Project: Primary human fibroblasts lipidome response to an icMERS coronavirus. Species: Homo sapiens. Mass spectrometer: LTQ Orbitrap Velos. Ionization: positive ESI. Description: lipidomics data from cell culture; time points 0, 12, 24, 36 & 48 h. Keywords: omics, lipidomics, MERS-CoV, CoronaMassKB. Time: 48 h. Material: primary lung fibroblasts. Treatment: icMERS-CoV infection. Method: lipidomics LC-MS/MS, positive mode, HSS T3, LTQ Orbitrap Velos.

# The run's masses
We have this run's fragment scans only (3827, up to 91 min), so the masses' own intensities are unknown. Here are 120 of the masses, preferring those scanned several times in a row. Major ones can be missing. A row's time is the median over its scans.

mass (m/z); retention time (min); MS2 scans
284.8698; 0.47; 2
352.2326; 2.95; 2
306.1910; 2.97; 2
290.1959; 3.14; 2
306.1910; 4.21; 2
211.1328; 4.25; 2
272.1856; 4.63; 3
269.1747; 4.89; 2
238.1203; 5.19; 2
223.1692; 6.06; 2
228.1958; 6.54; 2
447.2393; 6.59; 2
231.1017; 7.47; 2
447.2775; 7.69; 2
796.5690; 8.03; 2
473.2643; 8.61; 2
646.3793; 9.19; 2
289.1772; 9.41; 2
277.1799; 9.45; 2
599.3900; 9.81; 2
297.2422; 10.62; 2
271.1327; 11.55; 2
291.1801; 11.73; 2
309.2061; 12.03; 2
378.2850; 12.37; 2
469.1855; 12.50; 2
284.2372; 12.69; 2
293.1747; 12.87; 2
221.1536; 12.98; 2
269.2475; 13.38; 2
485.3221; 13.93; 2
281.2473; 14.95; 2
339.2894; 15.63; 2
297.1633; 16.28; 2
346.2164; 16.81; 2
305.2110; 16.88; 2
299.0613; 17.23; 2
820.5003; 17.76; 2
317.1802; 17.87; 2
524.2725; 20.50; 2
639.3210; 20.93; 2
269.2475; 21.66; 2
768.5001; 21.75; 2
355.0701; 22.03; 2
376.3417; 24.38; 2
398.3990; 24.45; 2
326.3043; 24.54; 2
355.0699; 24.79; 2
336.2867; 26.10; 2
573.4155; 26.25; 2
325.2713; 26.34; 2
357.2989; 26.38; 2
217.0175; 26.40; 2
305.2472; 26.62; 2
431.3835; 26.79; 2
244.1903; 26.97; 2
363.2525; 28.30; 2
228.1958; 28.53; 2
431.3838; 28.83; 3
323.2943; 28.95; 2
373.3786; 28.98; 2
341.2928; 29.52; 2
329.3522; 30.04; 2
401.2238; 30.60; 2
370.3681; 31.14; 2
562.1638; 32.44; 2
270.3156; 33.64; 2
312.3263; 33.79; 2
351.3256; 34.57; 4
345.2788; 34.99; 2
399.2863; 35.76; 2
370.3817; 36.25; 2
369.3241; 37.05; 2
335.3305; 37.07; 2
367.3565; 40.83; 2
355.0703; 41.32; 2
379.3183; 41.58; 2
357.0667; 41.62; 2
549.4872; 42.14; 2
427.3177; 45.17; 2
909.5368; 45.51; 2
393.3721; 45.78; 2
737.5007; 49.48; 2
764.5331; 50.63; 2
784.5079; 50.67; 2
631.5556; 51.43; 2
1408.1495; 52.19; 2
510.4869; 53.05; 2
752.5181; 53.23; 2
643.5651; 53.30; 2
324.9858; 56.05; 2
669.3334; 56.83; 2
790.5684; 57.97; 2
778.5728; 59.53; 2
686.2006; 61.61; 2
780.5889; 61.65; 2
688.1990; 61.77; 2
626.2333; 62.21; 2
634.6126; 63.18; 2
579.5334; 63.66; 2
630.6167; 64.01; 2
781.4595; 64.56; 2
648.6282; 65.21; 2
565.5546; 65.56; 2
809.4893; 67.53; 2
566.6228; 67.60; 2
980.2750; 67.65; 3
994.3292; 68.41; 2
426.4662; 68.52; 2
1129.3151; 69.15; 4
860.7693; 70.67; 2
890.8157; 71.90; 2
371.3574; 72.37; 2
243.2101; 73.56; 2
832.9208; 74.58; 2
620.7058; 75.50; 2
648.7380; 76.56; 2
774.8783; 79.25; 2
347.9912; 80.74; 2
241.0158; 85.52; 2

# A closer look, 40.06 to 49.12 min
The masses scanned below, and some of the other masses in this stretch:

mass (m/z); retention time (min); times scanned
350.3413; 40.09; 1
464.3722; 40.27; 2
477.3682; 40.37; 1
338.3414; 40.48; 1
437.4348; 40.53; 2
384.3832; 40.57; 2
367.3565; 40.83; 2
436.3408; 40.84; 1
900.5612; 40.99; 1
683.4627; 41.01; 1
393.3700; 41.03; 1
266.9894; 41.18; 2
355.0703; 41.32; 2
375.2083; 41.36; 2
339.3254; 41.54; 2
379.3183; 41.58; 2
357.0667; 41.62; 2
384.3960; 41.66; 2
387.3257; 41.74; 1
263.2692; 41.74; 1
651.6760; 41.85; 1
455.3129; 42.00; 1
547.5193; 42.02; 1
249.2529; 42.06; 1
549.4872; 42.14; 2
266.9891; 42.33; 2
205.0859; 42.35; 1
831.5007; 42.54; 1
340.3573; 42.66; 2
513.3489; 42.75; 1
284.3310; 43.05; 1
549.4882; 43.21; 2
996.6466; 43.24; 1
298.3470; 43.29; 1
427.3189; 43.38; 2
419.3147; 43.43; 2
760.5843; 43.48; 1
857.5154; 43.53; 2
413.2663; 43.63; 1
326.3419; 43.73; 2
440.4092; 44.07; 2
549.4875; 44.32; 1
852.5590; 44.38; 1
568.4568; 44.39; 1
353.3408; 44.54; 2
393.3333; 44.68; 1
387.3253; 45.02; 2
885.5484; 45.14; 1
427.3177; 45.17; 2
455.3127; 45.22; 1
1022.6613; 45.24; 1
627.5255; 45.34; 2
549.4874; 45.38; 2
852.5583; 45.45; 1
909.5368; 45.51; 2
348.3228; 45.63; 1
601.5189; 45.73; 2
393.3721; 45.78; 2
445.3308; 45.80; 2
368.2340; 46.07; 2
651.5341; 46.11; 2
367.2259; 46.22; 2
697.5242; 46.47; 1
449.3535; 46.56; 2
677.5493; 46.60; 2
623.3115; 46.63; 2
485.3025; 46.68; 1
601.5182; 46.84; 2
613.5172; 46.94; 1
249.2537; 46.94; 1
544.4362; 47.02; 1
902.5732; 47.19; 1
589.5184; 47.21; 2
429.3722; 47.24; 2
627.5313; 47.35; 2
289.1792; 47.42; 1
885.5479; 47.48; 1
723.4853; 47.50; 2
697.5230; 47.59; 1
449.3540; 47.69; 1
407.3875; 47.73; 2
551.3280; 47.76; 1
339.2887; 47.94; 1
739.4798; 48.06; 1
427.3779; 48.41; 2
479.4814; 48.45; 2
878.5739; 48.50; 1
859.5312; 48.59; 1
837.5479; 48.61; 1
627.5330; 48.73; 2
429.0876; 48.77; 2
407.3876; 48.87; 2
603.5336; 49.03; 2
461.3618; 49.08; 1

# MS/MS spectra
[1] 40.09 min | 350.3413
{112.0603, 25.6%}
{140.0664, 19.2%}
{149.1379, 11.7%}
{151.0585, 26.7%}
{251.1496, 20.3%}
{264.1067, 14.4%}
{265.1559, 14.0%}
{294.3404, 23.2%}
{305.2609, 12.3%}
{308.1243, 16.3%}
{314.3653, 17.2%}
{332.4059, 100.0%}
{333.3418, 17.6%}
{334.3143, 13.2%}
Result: Neutral losses: HCl to 314.3653.

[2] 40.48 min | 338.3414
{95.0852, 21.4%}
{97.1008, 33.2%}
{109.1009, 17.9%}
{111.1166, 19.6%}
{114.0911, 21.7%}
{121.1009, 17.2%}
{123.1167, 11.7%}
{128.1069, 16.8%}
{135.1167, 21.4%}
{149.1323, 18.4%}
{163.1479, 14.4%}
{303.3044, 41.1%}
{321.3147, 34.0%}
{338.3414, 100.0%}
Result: Likely formula C22H43NO ([M+H]+, ion C22H44NO+). Likely class: Fatty Acyls.
Annotated peaks:
  338.3414: C22H44NO+ precursor
  321.3147: C22H41O+
  303.3044: C22H39+
  163.1479: C12H19+
  149.1323: C11H17+
  135.1167: C10H15+
  128.1069: C7H14NO+
  123.1167: C9H15+
  121.1009: C9H13+
  114.0911: C6H12NO+
  111.1166: C8H15+
  109.1009: C8H13+
  97.1008: C7H13+
  95.0852: C7H11+

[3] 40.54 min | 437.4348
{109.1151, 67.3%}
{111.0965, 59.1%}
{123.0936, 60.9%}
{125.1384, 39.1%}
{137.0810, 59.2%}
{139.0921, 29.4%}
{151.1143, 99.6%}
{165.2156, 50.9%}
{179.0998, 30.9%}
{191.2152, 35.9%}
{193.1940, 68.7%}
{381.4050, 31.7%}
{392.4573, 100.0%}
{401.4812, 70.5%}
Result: Composition C29H57O2+; not identified further. A better scan would help confirm this. Some main peaks are unassigned, so the spectrum may be mixed.

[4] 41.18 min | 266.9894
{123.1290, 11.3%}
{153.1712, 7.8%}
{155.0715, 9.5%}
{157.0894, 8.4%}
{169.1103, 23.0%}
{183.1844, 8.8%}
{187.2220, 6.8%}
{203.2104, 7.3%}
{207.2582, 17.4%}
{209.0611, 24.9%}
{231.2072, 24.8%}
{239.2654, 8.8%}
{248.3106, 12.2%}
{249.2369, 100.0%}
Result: Reads as inorganic or metal-containing ion. A better scan would help confirm this.

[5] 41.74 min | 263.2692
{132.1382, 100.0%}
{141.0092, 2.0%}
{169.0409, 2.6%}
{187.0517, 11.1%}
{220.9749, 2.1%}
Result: Tentative composition C14H35N2O2+.
Annotated peaks:
  132.1382: C7H18NO+

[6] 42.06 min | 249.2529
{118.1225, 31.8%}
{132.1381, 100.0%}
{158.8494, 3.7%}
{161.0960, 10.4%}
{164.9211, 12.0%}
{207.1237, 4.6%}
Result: Small ions: 132.1381 C7H18NO+, 118.1225 C6H16NO+.

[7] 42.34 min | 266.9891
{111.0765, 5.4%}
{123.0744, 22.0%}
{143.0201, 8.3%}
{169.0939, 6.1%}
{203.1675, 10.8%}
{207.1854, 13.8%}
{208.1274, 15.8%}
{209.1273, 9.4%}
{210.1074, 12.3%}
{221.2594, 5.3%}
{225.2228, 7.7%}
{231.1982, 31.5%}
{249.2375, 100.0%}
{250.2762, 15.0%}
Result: Reads as inorganic or metal-containing ion. A better scan would help confirm this.

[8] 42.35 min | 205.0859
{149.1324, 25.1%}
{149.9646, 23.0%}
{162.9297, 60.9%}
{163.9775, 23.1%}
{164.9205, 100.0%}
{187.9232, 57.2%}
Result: Reads as inorganic or metal-containing ion.

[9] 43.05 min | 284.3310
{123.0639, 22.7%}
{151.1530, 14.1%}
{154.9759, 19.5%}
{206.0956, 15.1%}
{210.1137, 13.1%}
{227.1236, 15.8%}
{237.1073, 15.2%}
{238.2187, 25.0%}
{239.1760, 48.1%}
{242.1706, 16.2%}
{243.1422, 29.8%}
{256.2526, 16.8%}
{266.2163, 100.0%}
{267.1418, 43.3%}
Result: Tentative composition C19H42N+.

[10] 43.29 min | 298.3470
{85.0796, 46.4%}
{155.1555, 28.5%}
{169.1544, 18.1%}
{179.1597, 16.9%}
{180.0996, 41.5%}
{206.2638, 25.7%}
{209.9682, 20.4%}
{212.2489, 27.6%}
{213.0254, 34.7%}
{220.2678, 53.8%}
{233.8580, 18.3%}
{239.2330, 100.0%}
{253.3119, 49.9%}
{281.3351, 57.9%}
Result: Tentative composition C20H44N+.

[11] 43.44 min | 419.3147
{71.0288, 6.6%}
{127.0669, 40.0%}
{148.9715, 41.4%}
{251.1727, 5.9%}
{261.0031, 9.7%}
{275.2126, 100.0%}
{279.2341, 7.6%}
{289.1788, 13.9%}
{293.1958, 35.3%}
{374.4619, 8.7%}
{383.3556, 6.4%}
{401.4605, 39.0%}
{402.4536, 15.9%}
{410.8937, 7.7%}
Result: Tentative composition C26H43O4+. Some main peaks are unassigned, so the spectrum may be mixed.

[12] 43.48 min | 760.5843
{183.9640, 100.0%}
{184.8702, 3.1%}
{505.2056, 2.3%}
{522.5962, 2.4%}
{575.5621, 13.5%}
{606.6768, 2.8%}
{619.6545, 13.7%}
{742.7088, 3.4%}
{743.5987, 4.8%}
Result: Probably PC 34:1, C42H82NO8P, as [M+H]+.
Annotated peaks:
  183.9640: C2H3NO7P+

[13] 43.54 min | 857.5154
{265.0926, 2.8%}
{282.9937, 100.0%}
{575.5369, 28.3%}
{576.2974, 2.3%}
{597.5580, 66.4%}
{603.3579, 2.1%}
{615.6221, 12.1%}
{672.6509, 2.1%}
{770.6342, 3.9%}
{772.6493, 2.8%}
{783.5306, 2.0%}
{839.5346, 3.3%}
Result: Composition C43H79NaO13P+; not identified further. A better scan would help confirm this.

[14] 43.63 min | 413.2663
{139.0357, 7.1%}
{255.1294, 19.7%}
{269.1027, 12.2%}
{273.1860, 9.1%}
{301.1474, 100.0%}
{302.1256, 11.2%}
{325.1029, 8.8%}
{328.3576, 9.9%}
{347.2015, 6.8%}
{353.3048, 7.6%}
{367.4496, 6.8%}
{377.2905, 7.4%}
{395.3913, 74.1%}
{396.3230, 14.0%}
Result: Tentative composition C24H38NaO4+.

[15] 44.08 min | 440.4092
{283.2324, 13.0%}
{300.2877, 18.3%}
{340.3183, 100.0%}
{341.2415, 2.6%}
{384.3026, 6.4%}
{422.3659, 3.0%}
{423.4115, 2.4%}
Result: Tentative composition C27H54NO3+.

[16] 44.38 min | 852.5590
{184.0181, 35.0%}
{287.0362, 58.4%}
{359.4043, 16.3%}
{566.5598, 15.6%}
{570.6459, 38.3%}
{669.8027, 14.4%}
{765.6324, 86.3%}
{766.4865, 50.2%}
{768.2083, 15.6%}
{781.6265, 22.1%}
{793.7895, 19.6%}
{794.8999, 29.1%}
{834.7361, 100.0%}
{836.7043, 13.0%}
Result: Tentative composition C43H83NO13P+. This ion alone may not settle the call. Some main peaks are unassigned, so the spectrum may be mixed.

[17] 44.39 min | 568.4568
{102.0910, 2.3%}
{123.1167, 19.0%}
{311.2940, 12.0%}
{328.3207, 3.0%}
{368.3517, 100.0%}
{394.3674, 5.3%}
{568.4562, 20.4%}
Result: Tentative composition C33H62NO6+.
Annotated peaks:
  568.4562: C33H62NO6+ precursor
  394.3674: C25H48NO2+
  368.3517: C23H46NO2+
  311.2940: C20H39O2+
  123.1167: C9H15+

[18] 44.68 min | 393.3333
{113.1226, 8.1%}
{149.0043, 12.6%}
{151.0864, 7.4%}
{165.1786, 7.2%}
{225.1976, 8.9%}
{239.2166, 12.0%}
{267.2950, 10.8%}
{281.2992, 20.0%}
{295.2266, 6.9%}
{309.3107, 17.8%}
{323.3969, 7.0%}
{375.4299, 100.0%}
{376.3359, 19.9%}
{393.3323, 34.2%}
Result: Small ions: 151.0864 C8H11N2O+.

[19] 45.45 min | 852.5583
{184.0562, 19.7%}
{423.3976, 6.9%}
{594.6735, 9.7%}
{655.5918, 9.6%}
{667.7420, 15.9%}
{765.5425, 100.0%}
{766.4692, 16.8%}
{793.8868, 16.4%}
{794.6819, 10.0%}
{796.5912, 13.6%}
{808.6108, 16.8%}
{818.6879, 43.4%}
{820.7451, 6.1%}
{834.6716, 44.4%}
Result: Tentative composition C43H83NO13P+. This ion alone may not settle the call.

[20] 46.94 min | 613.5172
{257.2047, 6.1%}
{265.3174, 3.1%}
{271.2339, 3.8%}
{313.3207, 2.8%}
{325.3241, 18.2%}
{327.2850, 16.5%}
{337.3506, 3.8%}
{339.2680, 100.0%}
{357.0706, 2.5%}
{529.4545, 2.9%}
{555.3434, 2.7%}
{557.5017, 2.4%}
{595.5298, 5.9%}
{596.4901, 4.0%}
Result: Composition C40H69O4+; not identified further. Likely class: Steroids and steroid derivatives.
Annotated peaks:
  339.2680: C24H35O+

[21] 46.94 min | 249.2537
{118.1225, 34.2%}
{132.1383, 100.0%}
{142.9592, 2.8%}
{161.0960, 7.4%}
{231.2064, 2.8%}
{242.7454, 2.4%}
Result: Small ions: 132.1383 C7H18NO+, 118.1225 C6H16NO+.

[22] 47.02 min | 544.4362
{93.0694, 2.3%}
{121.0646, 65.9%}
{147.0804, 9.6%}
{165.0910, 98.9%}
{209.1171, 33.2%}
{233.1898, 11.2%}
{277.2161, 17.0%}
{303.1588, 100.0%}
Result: Composition C34H58NO4+; not identified further.
Annotated peaks:
  303.1588: C18H23O4+
  277.2161: C18H29O2+
  233.1898: C16H25O+
  209.1171: C12H17O3+
  165.0910: C10H13O2+
  147.0804: C10H11O+
  121.0646: C8H9O+

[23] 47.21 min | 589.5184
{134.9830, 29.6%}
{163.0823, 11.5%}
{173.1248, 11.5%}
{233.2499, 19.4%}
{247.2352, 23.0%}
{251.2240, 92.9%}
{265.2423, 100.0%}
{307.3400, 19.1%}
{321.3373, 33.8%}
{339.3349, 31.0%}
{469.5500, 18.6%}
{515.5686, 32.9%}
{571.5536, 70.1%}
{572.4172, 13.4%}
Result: Composition C38H69O4+; not identified further. A better scan would help confirm this. Some main peaks are unassigned, so the spectrum may be mixed.

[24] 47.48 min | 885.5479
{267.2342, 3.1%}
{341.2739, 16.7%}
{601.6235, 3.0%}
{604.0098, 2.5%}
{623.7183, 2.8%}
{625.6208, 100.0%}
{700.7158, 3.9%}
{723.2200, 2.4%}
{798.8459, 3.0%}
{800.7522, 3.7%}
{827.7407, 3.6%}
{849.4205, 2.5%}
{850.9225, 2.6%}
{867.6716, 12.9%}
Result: Tentative composition C47H82O13P+. This ion alone may not settle the call. Some main peaks are unassigned, so the spectrum may be mixed.

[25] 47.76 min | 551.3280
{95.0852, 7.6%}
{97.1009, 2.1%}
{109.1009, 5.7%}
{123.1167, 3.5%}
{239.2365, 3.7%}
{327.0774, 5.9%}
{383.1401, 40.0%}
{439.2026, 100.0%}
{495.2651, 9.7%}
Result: Tentatively bis(2,4-ditert-butylphenyl) phenyl phosphate, CC(C)(C)c1ccc(OP(=O)(Oc2ccccc2)Oc2ccc(C(C)(C)C)cc2C(C)(C)C)c(C(C)(C)C)c1 or a related isomer (C34H47O4P, [M+H]+). Likely class: Organic phosphoric acids and derivatives.
Structure candidates for C34H47O4P [M+H]+, most likely first:
  0.33 bis(2,4-ditert-butylphenyl) phenyl phosphate, CC(C)(C)c1ccc(OP(=O)(Oc2ccccc2)Oc2ccc(C(C)(C)C)cc2C(C)(C)C)c(C(C)(C)C)c1
  0.67 something else
Annotated peaks:
  495.2651: C30H40O4P+
  439.2026: C26H32O4P+
  383.1401: C22H24O4P+
  327.0774: C18H16O4P+
  109.1009: C8H13+
  95.0852: C7H11+

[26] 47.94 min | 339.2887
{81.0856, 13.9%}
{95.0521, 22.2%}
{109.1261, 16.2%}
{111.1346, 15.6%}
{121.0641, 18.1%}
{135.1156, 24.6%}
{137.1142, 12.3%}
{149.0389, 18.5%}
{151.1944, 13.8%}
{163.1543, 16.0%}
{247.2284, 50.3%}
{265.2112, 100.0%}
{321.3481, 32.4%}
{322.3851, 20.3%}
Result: Tentative composition C21H39O3+. Some main peaks are unassigned, so the spectrum may be mixed.

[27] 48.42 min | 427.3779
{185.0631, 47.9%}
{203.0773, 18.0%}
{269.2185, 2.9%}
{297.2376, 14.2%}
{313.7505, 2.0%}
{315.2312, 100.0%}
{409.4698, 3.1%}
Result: Composition C26H51O4+; not identified further. A better scan would help confirm this. Some main peaks are unassigned, so the spectrum may be mixed.

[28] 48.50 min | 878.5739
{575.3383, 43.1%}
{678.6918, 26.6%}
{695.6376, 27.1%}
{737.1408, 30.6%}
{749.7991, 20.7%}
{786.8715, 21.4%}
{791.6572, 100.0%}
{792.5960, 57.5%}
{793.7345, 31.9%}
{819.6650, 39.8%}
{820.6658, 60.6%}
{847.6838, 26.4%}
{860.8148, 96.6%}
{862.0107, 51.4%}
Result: Tentative composition C45H85NO13P+. Some main peaks are unassigned, so the spectrum may be mixed.

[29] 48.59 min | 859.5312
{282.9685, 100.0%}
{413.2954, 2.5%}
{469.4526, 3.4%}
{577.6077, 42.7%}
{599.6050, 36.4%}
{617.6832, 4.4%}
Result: Likely formula C43H81O13P ([M+Na]+, ion C43H81NaO13P+). Likely class: Glycerophospholipids. A better scan would help confirm this.

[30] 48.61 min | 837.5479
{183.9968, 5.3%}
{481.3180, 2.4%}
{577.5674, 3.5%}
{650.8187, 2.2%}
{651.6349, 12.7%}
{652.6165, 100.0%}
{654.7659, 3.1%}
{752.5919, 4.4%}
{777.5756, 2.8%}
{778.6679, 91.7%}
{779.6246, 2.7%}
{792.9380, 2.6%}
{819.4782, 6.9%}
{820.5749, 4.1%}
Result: Comes out with scan 29, and the two masses fit one molecule, C43H81O13P, as [M+Na]+ there and [M+H]+ here. So this ion is probably C43H82O13P+.

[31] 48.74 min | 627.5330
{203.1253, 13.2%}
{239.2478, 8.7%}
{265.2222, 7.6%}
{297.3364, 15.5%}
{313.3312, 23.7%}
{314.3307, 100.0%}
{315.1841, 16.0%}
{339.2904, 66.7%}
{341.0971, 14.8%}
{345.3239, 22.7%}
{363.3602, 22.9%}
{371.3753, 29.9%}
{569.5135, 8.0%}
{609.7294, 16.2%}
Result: Composition C41H71O4+; not identified further. A better scan would help confirm this. Some main peaks are unassigned, so the spectrum may be mixed.

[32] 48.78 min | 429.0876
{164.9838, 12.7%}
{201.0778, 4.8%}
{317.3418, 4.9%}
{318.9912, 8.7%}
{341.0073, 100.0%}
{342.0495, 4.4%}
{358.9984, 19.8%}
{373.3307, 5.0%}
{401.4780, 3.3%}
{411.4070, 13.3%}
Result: Reads as siloxane background ion. A better scan would help confirm this.

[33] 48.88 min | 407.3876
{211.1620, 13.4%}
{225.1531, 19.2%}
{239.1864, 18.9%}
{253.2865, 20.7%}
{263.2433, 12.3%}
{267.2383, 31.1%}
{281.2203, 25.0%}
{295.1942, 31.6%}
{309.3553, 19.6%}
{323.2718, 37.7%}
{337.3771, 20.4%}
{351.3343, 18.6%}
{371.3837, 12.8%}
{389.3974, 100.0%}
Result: Composition C27H51O2+; not identified further. A better scan would help confirm this. Some main peaks are unassigned, so the spectrum may be mixed.

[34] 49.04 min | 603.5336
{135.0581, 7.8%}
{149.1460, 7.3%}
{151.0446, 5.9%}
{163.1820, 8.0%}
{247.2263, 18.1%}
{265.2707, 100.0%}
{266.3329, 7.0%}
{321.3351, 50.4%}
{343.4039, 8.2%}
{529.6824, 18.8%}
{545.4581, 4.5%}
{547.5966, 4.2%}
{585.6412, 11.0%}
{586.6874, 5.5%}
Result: Composition C39H71O4+; not identified further. A better scan would help confirm this. Some main peaks are unassigned, so the spectrum may be mixed.

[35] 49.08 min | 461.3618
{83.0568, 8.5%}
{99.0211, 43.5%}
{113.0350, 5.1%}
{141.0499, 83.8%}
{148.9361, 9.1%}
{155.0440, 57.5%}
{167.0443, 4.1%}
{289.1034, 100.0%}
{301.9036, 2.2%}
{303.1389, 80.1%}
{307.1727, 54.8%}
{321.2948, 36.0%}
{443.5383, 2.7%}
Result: Composition C29H49O4+; not identified further. A better scan would help confirm this. Some main peaks are unassigned, so the spectrum may be mixed.

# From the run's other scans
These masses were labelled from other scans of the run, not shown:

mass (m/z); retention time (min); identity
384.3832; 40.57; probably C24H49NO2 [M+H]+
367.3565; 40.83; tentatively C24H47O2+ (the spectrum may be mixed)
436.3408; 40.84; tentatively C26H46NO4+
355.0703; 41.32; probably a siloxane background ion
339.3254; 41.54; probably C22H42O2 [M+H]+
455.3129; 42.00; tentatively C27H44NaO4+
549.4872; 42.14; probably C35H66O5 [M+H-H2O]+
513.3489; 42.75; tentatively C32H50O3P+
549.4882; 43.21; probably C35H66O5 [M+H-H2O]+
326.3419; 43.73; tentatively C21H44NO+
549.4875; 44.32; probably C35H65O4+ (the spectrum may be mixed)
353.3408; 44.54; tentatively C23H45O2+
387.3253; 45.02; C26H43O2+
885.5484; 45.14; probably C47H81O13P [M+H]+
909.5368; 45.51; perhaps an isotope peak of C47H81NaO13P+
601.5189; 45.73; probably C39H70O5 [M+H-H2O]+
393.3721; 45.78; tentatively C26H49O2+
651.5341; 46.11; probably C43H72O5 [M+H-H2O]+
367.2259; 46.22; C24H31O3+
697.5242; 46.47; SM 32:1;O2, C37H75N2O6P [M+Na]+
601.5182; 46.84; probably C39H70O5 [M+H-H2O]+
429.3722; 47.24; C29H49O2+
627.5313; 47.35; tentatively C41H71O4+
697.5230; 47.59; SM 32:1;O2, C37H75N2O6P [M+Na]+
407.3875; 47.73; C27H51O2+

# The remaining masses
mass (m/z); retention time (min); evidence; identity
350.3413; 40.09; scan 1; unknown
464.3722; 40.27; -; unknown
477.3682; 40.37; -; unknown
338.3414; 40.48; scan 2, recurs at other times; probably C22H43NO [M+H]+ (perhaps background, or a peak's tail)
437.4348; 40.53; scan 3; probably C29H57O2+ (the spectrum may be mixed)
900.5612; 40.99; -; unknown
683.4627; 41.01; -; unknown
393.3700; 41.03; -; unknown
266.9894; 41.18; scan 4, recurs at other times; probably an inorganic or metal-containing ion (perhaps background, or a peak's tail)
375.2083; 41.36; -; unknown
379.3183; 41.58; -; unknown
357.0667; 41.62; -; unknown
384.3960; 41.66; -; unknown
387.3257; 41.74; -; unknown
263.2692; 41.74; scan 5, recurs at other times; tentatively C14H35N2O2+ (perhaps background, or a peak's tail)
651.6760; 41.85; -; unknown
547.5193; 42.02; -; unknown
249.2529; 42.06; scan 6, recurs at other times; unknown (perhaps background, or a peak's tail)
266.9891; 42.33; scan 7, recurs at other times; probably an inorganic or metal-containing ion (perhaps background, or a peak's tail)
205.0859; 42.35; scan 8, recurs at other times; probably an inorganic or metal-containing ion (perhaps background, or a peak's tail)
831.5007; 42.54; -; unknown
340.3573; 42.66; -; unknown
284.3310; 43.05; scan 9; tentatively C19H42N+
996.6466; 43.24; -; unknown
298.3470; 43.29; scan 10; tentatively C20H44N+
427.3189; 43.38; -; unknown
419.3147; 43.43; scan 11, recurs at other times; tentatively C26H43O4+ (the spectrum may be mixed) (perhaps background, or a peak's tail)
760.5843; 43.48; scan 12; likely PC 34:1, C42H82NO8P [M+H]+
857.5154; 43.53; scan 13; probably C43H79NaO13P+
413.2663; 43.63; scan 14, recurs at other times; tentatively C24H38NaO4+ (perhaps background, or a peak's tail)
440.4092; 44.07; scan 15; tentatively C27H54NO3+
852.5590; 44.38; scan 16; tentatively C43H83NO13P+ (the spectrum may be mixed)
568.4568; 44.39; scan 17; tentatively C33H62NO6+
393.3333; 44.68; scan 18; unknown
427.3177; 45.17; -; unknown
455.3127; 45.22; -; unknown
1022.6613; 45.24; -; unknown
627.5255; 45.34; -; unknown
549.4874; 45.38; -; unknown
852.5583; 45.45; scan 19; tentatively C43H83NO13P+
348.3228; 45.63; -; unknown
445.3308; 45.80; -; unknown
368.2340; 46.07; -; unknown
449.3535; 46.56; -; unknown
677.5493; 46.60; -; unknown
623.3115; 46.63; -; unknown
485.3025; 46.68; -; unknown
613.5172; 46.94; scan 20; C40H69O4+
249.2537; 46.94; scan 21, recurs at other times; unknown (perhaps background, or a peak's tail)
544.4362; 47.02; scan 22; C34H58NO4+
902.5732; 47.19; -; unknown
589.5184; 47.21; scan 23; probably C38H69O4+ (the spectrum may be mixed)
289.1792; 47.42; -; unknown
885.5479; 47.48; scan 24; tentatively C47H82O13P+ (the spectrum may be mixed)
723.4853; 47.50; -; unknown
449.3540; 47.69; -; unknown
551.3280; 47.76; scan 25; tentatively bis(2,4-ditert-butylphenyl) phenyl phosphate or an isomer, C34H47O4P [M+H]+, usually a lab contaminant
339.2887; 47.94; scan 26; tentatively C21H39O3+ (the spectrum may be mixed)
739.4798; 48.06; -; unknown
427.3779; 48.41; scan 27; probably C26H51O4+ (the spectrum may be mixed)
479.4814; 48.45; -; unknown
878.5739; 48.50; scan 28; tentatively C45H85NO13P+ (the spectrum may be mixed)
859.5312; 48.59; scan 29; probably C43H81O13P [M+Na]+
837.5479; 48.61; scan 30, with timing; probably [M+H]+ of the molecule that gives 859.5312 (C43H81O13P)
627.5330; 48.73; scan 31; probably C41H71O4+ (the spectrum may be mixed)
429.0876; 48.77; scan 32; probably a siloxane background ion
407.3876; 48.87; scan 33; probably C27H51O2+ (the spectrum may be mixed)
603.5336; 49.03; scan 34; probably C39H71O4+ (the spectrum may be mixed)
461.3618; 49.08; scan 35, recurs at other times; probably C29H49O4+ (the spectrum may be mixed) (perhaps background, or a peak's tail)

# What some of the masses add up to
- At 48.59 min, 2 masses probably come from one molecule, C43H81O13P: 859.5312 [M+Na]+ and 837.5479 [M+H]+.